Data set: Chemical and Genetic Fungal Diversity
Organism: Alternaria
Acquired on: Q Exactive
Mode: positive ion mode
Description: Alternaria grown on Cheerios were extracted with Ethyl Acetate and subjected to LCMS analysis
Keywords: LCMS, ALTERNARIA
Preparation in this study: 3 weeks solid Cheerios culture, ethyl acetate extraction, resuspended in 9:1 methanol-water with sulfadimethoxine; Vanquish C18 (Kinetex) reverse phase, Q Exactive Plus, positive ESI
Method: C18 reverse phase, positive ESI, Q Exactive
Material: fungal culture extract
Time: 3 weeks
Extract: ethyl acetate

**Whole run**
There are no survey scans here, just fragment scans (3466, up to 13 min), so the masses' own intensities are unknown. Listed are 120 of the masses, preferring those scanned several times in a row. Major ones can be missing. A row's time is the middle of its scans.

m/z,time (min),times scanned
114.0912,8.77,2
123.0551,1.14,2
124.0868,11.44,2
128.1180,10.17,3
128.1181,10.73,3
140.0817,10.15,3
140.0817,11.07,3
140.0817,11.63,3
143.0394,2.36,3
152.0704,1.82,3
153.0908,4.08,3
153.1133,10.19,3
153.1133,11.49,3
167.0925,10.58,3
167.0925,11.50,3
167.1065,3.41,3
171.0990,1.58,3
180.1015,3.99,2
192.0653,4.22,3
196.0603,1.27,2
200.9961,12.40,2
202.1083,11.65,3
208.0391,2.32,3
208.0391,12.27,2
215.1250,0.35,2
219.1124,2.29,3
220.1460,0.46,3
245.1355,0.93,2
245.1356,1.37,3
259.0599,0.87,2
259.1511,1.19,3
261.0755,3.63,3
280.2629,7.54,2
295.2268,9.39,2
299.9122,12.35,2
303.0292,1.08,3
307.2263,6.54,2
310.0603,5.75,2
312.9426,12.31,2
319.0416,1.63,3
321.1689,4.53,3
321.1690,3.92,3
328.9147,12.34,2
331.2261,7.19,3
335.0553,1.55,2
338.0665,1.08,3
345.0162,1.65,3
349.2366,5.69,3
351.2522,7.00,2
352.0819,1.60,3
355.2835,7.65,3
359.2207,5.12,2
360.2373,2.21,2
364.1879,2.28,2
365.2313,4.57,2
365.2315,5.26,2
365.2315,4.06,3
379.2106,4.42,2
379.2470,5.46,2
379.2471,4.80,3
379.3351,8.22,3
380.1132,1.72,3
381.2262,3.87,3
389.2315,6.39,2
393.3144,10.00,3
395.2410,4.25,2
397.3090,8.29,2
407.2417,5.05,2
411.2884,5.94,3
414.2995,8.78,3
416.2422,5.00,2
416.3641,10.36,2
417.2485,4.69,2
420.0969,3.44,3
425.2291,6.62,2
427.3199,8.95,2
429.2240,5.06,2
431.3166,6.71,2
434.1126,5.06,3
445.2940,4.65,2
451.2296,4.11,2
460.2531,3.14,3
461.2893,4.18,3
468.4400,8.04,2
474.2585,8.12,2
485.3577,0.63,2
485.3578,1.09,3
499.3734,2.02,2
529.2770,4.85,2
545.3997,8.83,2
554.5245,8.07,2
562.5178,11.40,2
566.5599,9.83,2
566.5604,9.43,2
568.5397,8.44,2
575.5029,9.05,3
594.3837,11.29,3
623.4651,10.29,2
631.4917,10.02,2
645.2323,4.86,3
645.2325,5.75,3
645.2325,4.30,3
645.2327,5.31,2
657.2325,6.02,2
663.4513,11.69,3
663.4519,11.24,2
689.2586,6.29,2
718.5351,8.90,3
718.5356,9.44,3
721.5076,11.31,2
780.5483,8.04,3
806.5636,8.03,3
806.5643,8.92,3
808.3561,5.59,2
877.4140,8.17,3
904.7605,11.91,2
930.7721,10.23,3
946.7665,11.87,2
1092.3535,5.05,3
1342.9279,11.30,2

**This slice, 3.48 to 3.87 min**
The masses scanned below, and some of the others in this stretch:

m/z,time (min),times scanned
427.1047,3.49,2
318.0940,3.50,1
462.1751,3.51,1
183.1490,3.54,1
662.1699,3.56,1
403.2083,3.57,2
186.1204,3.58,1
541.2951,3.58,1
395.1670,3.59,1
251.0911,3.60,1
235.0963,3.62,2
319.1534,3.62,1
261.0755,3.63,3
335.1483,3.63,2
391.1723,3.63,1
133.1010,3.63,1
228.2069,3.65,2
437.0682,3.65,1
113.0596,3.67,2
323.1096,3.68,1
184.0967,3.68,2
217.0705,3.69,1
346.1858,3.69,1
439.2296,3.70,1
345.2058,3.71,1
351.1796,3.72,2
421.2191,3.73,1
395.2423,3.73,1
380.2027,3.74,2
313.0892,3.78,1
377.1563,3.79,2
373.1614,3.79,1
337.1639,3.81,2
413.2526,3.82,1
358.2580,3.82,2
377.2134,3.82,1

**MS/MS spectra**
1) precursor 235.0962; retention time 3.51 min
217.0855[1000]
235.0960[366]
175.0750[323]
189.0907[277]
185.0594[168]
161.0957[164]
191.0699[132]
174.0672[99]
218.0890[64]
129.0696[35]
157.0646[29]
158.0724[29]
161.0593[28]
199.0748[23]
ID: Composition C13H15O4+; not identified further. Estimated probability 1.00.
Peaks: m/z 235.0960 C13H15O4+ precursor | m/z 217.0855 C13H13O3+ (H2O lost) | m/z 191.0699 C11H11O3+ (C2H4O lost) | m/z 189.0907 C12H13O2+ (CH2O2 lost) | m/z 185.0594 C12H9O2+ | m/z 175.0750 C11H11O2+ (C2H4O2 lost) | m/z 161.0957 C11H13O+ (C2H2O3 lost)

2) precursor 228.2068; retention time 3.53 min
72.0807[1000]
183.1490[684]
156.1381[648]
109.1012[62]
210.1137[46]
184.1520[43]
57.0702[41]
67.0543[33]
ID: Composition C12H26N3O+; not identified further. Estimated probability 0.92.
Peaks: m/z 183.1490 C10H19N2O+ (C2H7N lost) | m/z 156.1381 C9H18NO+ (C3H8N2 lost) | m/z 109.1012 C8H13+ (C4H13N3O lost) | m/z 72.0807 C4H10N+ (C8H16N2O lost) | m/z 57.0702 C4H9+ (C8H17N3O lost)

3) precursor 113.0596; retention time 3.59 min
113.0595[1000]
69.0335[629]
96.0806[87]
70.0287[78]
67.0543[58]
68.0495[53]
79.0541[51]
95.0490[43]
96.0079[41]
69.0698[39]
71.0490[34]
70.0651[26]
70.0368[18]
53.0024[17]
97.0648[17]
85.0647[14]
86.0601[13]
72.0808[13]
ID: Composition C6H9O2+; not identified further. Estimated probability 1.00.
Possible structures for C6H10O3 [M+H-H2O]+ (probability): (Hydroxyethyl)methacrylate, C=C(C)C(=O)OCCO, p=39% | other, p=61%
Peaks: m/z 113.0595 C6H9O2+ precursor | m/z 95.0490 C6H7O+ (H2O lost) | m/z 71.0490 C4H7O+ (C2H2O lost) | m/z 69.0698 C5H9+ (CO2 lost) | m/z 69.0335 C4H5O+ (C2H4O lost) | m/z 67.0543 C5H7+ (CH2O2 lost)

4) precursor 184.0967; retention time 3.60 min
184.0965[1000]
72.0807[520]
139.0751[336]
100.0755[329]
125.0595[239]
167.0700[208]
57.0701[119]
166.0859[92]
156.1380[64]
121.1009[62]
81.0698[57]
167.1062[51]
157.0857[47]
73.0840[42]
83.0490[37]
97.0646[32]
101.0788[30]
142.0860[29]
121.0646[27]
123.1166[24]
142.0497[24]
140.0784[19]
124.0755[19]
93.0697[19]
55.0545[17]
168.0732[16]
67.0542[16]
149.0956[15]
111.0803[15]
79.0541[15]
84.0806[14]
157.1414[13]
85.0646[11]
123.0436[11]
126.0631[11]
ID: Composition C9H14NO3+; not identified further. Estimated probability 1.00.
Peaks: m/z 184.0965 C9H14NO3+ precursor | m/z 167.0700 C9H11O3+ (NH3 lost) | m/z 166.0859 C9H12NO2+ (H2O lost) | m/z 157.0857 C8H13O3+ (HCN lost) | m/z 142.0860 C7H12NO2+ (C2H2O lost) | m/z 142.0497 C6H8NO3+ (C3H6 lost) | m/z 139.0751 C8H11O2+ (CH3NO lost) | m/z 125.0595 C7H9O2+ (C2H5NO lost) | m/z 121.0646 C8H9O+ (CH5NO2 lost) | m/z 100.0755 C5H10NO+ (C4H4O2 lost) | m/z 97.0646 C6H9O+ (C3H5NO2 lost) | m/z 83.0490 C5H7O+ (C4H7NO2 lost) | m/z 81.0698 C6H9+ (C3H5NO3 lost) | m/z 72.0807 C4H10N+ (C5H4O3 lost) | m/z 57.0701 C4H9+ (C5H5NO3 lost)

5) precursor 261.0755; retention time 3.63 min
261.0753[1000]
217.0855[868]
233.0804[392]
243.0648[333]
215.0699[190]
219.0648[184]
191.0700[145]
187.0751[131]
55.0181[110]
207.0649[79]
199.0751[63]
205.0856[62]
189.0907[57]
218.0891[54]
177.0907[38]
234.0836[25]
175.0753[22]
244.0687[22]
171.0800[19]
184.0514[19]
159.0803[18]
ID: Composition C14H13O5+; not identified further. Estimated probability 1.00.
Peaks: m/z 261.0753 C14H13O5+ precursor | m/z 243.0648 C14H11O4+ (H2O lost) | m/z 233.0804 C13H13O4+ (CO lost) | m/z 219.0648 C12H11O4+ (C2H2O lost) | m/z 217.0855 C13H13O3+ (CO2 lost) | m/z 215.0699 C13H11O3+ (CH2O2 lost) | m/z 207.0649 C11H11O4+ (C3H2O lost) | m/z 205.0856 C12H13O3+ (C2O2 lost) | m/z 199.0751 C13H11O2+ (CH2O3 lost) | m/z 191.0700 C11H11O3+ (C3H2O2 lost) | m/z 189.0907 C12H13O2+ (C2O3 lost) | m/z 187.0751 C12H11O2+ (C2H2O3 lost) | m/z 177.0907 C11H13O2+ (C3O3 lost) | m/z 55.0181 C3H3O+

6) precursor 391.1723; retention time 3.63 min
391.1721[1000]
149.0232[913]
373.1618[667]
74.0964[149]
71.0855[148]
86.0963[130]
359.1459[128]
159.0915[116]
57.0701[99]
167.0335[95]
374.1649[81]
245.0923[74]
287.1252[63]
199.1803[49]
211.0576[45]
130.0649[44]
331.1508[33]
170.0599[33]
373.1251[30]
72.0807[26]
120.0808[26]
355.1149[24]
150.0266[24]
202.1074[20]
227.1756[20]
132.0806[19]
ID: Losses from the precursor: H2O to 373.1618, CH4O to 359.1459. Small ions: 159.0915 C10H11N2+, 86.0963 C5H12N+, 74.0964 C4H12N+, 71.0855 C5H11+, 57.0701 C4H9+. Ranked ion formulas (unconfirmed): C17H23N6O5+ 0.29. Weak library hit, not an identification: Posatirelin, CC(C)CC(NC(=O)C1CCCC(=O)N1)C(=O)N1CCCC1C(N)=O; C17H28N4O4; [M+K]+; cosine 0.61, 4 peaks.

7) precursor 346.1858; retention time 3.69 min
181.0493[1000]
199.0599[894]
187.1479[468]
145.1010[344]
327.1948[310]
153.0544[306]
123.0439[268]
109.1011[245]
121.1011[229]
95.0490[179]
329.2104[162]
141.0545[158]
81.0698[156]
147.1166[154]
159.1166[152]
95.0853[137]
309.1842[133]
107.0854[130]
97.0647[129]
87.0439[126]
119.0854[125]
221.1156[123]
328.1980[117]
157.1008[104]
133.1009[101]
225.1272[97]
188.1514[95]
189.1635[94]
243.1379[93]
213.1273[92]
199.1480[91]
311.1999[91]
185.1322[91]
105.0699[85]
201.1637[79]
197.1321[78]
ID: Ion C16H28NO7+, likely [M+NH4]+ of C16H24O7; structure open. Estimated probability 0.74.
Peaks: m/z 213.1273 C15H17O+ | m/z 201.1637 C15H21+ | m/z 199.1480 C15H19+ | m/z 199.0599 C9H11O5+ (C7H17NO2 lost) | m/z 197.1321 C15H17+ | m/z 189.1635 C14H21+ (C2H7NO7 lost) | m/z 187.1479 C14H19+ | m/z 185.1322 C14H17+ | m/z 181.0493 C9H9O4+ | m/z 159.1166 C12H15+ | m/z 157.1008 C12H13+ | m/z 153.0544 C8H9O3+ (C8H19NO4 lost) | m/z 147.1166 C11H15+ (C5H13NO7 lost) | m/z 145.1010 C11H13+ | m/z 141.0545 C7H9O3+ | m/z 133.1009 C10H13+ | m/z 123.0439 C7H7O2+ | m/z 121.1011 C9H13+ | m/z 119.0854 C9H11+ | m/z 109.1011 C8H13+ | m/z 107.0854 C8H11+ | m/z 105.0699 C8H9+ | m/z 97.0647 C6H9O+ | m/z 95.0853 C7H11+ | m/z 95.0490 C6H7O+ | m/z 87.0439 C4H7O2+ | m/z 81.0698 C6H9+

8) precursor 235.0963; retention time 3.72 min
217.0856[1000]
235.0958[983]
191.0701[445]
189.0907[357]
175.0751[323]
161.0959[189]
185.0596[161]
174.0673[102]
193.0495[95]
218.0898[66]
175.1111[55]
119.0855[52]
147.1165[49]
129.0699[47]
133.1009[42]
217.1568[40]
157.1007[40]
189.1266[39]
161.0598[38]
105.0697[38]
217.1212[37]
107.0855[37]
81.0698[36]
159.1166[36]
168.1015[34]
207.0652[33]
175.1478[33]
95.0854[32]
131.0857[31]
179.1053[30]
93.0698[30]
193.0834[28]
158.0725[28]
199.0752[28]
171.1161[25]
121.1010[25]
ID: Ion C13H15O4+, likely [M+H]+ of C13H14O4; structure open. Estimated probability 0.84.
Peaks: m/z 235.0958 C13H15O4+ precursor | m/z 217.0856 C13H13O3+ (H2O lost) | m/z 193.0495 C10H9O4+ (C3H6 lost) | m/z 191.0701 C11H11O3+ (C2H4O lost) | m/z 189.0907 C12H13O2+ (CH2O2 lost) | m/z 185.0596 C12H9O2+ | m/z 175.0751 C11H11O2+ (C2H4O2 lost) | m/z 174.0673 C11H10O2+• | m/z 161.0959 C11H13O+ (C2H2O3 lost) | m/z 147.1165 C11H15+ (C2O4 lost) | m/z 133.1009 C10H13+ (C3H2O4 lost) | m/z 129.0699 C10H9+ (C3H6O4 lost) | m/z 119.0855 C9H11+ (C4H4O4 lost)

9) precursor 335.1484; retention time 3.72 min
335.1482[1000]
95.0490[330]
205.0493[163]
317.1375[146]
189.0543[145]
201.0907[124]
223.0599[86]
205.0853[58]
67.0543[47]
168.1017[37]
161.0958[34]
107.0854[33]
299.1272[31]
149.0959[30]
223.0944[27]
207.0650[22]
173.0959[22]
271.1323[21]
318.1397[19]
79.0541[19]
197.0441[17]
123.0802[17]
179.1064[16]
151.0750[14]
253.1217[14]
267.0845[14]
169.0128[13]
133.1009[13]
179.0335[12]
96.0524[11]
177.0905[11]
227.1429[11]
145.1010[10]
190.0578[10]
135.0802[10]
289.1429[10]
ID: Ion C18H23O6+, likely [M+H]+ of C18H22O6; structure open. Estimated probability 0.80.
Peaks: m/z 335.1482 C18H23O6+ precursor | m/z 317.1375 C18H21O5+ (H2O lost) | m/z 299.1272 C18H19O4+ (2 H2O lost) | m/z 271.1323 C17H19O3+ (CH2O2 + H2O lost) | m/z 253.1217 C17H17O2+ | m/z 223.0599 C11H11O5+ (C7H12O lost) | m/z 207.0650 C11H11O4+ (C7H12O2 lost) | m/z 205.0853 C12H13O3+ (C6H10O3 lost) | m/z 205.0493 C11H9O4+ (C7H14O2 lost) | m/z 201.0907 C13H13O2+ (C5H10O4 lost) | m/z 197.0441 C9H9O5+ (C9H14O lost) | m/z 189.0543 C11H9O3+ (C7H14O3 lost) | m/z 179.1064 C11H15O2+ (C7H8O4 lost) | m/z 173.0959 C12H13O+ (C6H10O5 lost) | m/z 161.0958 C11H13O+ (C7H10O5 lost) | m/z 151.0750 C9H11O2+ (C9H12O4 lost) | m/z 149.0959 C10H13O+ (C8H10O5 lost) | m/z 123.0802 C8H11O+ | m/z 107.0854 C8H11+ | m/z 95.0490 C6H7O+ | m/z 79.0541 C6H7+ | m/z 67.0543 C5H7+

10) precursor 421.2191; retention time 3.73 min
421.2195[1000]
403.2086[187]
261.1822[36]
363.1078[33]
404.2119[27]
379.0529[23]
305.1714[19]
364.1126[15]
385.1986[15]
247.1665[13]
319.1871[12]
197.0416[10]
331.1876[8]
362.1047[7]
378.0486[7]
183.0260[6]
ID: Ion C21H34NaO7+, likely [M+Na]+ of C21H34O7; structure open. Estimated probability 0.97.
Peaks: m/z 421.2195 C21H34NaO7+ precursor | m/z 403.2086 C21H32NaO6+ (H2O lost) | m/z 331.1876 C18H28NaO4+ (C3H6O3 lost) | m/z 319.1871 C17H28NaO4+ (C4H6O3 lost) | m/z 305.1714 C16H26NaO4+ (C5H8O3 lost) | m/z 261.1822 C15H26NaO2+ (C6H8O5 lost) | m/z 247.1665 C14H24NaO2+ (C7H10O5 lost) | m/z 197.0416 C7H10NaO5+

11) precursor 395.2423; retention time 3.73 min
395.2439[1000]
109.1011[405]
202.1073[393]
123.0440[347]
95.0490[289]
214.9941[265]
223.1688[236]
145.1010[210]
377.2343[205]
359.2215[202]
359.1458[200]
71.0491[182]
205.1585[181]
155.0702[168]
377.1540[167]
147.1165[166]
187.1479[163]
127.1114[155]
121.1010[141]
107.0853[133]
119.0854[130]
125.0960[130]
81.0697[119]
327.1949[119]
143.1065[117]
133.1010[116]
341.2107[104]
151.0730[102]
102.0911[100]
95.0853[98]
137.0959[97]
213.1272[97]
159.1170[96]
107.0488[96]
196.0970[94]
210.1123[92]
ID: Ion C22H35O6+, likely [M+H]+ of C22H34O6; structure open. Estimated probability 0.83.
Peaks: m/z 395.2439 C22H35O6+ precursor | m/z 359.2215 C22H31O4+ (2 H2O lost) | m/z 341.2107 C22H29O3+ (3 H2O lost) | m/z 327.1949 C21H27O3+ | m/z 223.1688 C14H23O2+ (C8H12O4 lost) | m/z 213.1272 C15H17O+ | m/z 205.1585 C14H21O+ (C8H14O5 lost) | m/z 187.1479 C14H19+ | m/z 159.1170 C12H15+ | m/z 155.0702 C8H11O3+ | m/z 147.1165 C11H15+ | m/z 145.1010 C11H13+ | m/z 143.1065 C8H15O2+ | m/z 137.0959 C9H13O+ | m/z 133.1010 C10H13+ | m/z 127.1114 C8H15O+ | m/z 125.0960 C8H13O+ | m/z 123.0440 C7H7O2+ | m/z 121.1010 C9H13+ | m/z 119.0854 C9H11+ | m/z 109.1011 C8H13+ | m/z 107.0853 C8H11+ | m/z 107.0488 C7H7O+ | m/z 95.0853 C7H11+ | m/z 95.0490 C6H7O+ | m/z 81.0697 C6H9+ | m/z 71.0491 C4H7O+

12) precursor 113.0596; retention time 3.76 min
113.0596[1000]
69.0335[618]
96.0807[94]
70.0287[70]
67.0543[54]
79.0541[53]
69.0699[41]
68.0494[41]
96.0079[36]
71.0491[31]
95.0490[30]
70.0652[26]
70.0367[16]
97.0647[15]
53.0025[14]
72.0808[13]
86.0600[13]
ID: Composition C6H9O2+; not identified further. Estimated probability 1.00.
Possible structures for C6H10O3 [M+H-H2O]+ (probability): (Hydroxyethyl)methacrylate, C=C(C)C(=O)OCCO, p=39% | other, p=61%
Peaks: m/z 113.0596 C6H9O2+ precursor | m/z 95.0490 C6H7O+ (H2O lost) | m/z 71.0491 C4H7O+ (C2H2O lost) | m/z 69.0699 C5H9+ (CO2 lost) | m/z 69.0335 C4H5O+ (C2H4O lost) | m/z 67.0543 C5H7+ (CH2O2 lost)

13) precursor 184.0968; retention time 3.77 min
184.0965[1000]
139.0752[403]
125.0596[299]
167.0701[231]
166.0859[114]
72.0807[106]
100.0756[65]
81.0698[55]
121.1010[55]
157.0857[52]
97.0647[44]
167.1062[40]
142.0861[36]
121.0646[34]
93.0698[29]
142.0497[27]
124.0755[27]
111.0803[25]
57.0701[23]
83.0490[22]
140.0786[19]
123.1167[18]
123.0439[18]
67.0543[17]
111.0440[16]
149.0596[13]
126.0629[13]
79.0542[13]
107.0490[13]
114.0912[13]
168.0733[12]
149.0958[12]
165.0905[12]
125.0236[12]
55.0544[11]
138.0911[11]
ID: Ion C9H14NO3+, likely [M+H]+ of C9H13NO3; structure open. Estimated probability 0.91.
Possible structures for C9H13NO3 [M+H]+ (probability): 3-Aipta, CC(=O)C1=C(O)C(C(C)C)NC1=O, p=15% | other, p=85%
Peaks: m/z 184.0965 C9H14NO3+ precursor | m/z 167.0701 C9H11O3+ (NH3 lost) | m/z 166.0859 C9H12NO2+ (H2O lost) | m/z 157.0857 C8H13O3+ (HCN lost) | m/z 142.0861 C7H12NO2+ (C2H2O lost) | m/z 142.0497 C6H8NO3+ (C3H6 lost) | m/z 139.0752 C8H11O2+ (CH3NO lost) | m/z 125.0596 C7H9O2+ (C2H5NO lost) | m/z 124.0755 C7H10NO+ (C2H4O2 lost) | m/z 123.0439 C7H7O2+ (C2H7NO lost) | m/z 121.0646 C8H9O+ (CH5NO2 lost) | m/z 111.0803 C7H11O+ (C2H3NO2 lost) | m/z 111.0440 C6H7O2+ (C3H7NO lost) | m/z 100.0756 C5H10NO+ (C4H4O2 lost) | m/z 97.0647 C6H9O+ (C3H5NO2 lost) | m/z 93.0698 C7H9+ (C2H5NO3 lost) | m/z 83.0490 C5H7O+ (C4H7NO2 lost) | m/z 81.0698 C6H9+ (C3H5NO3 lost) | m/z 72.0807 C4H10N+ (C5H4O3 lost) | m/z 67.0543 C5H7+ (C4H7NO3 lost) | m/z 57.0701 C4H9+ (C5H5NO3 lost)

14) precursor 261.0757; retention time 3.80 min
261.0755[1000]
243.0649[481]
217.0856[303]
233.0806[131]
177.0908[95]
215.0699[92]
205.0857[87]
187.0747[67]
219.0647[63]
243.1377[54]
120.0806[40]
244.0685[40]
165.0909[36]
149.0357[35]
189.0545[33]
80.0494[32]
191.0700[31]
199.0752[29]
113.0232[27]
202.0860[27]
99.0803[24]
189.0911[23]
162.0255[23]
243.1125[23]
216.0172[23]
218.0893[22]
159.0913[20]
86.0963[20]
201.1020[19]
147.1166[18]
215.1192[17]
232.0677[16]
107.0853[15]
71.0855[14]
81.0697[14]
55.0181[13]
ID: Composition C14H13O5+; not identified further. Estimated probability 1.00.
Peaks: m/z 261.0755 C14H13O5+ precursor | m/z 243.0649 C14H11O4+ (H2O lost) | m/z 233.0806 C13H13O4+ (CO lost) | m/z 219.0647 C12H11O4+ (C2H2O lost) | m/z 217.0856 C13H13O3+ (CO2 lost) | m/z 215.0699 C13H11O3+ (CH2O2 lost) | m/z 205.0857 C12H13O3+ (C2O2 lost) | m/z 199.0752 C13H11O2+ (CH2O3 lost) | m/z 191.0700 C11H11O3+ (C3H2O2 lost) | m/z 189.0911 C12H13O2+ (C2O3 lost) | m/z 189.0545 C11H9O3+ (C3H4O2 lost) | m/z 187.0747 C12H11O2+ (C2H2O3 lost) | m/z 177.0908 C11H13O2+ (C3O3 lost) | m/z 113.0232 C5H5O3+ (C9H8O2 lost)

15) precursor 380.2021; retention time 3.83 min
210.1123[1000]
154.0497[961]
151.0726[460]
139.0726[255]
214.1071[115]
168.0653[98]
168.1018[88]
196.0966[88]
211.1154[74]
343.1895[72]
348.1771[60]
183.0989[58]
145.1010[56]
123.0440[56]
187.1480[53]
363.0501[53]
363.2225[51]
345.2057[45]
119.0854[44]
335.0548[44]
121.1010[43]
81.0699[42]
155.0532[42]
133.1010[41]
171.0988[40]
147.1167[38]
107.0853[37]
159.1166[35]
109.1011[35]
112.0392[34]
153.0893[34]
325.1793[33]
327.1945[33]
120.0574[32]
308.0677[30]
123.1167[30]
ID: Small ions: 168.0653 C8H10NO3+, 154.0497 C7H8NO3+, 145.1010 C11H13+, 123.0440 C7H7O2+.

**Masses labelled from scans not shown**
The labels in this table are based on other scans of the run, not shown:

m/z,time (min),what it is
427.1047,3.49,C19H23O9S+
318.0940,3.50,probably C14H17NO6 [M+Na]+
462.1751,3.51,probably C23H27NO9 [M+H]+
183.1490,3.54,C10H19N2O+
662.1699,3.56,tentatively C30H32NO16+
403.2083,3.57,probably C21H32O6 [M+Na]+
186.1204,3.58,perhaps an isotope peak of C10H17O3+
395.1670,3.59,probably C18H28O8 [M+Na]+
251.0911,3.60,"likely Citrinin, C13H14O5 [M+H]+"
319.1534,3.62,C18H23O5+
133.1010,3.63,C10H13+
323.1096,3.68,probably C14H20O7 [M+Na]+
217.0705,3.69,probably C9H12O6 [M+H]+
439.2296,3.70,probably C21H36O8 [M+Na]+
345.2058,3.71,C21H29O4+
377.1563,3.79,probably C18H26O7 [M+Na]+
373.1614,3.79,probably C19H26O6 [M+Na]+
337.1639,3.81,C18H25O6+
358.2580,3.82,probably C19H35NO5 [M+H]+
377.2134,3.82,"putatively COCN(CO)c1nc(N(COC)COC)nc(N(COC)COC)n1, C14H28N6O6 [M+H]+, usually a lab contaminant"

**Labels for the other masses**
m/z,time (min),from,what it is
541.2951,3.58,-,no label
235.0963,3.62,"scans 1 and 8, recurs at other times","probably C13H14O4 [M+H]+ (perhaps background, or a peak's tail)"
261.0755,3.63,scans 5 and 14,C14H13O5+
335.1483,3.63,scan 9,probably C18H22O6 [M+H]+
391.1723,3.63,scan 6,no label
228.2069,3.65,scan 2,C12H26N3O+
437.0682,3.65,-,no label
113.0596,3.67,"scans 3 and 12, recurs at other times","C6H9O2+ (perhaps background, or a peak's tail)"
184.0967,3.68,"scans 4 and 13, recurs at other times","probably C9H13NO3 [M+H]+ (perhaps background, or a peak's tail)"
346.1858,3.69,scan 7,probably C16H24O7 [M+NH4]+
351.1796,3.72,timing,probably [M+H]+ of the molecule that gives 373.1614 (C19H26O6)
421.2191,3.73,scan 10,probably C21H34O7 [M+Na]+
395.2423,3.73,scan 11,probably C22H34O6 [M+H]+
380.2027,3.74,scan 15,no label
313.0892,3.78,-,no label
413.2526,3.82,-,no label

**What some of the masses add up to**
- At 3.79 min, 2 masses probably come from one molecule, C19H26O6: 373.1614 [M+Na]+ and 351.1796 [M+H]+.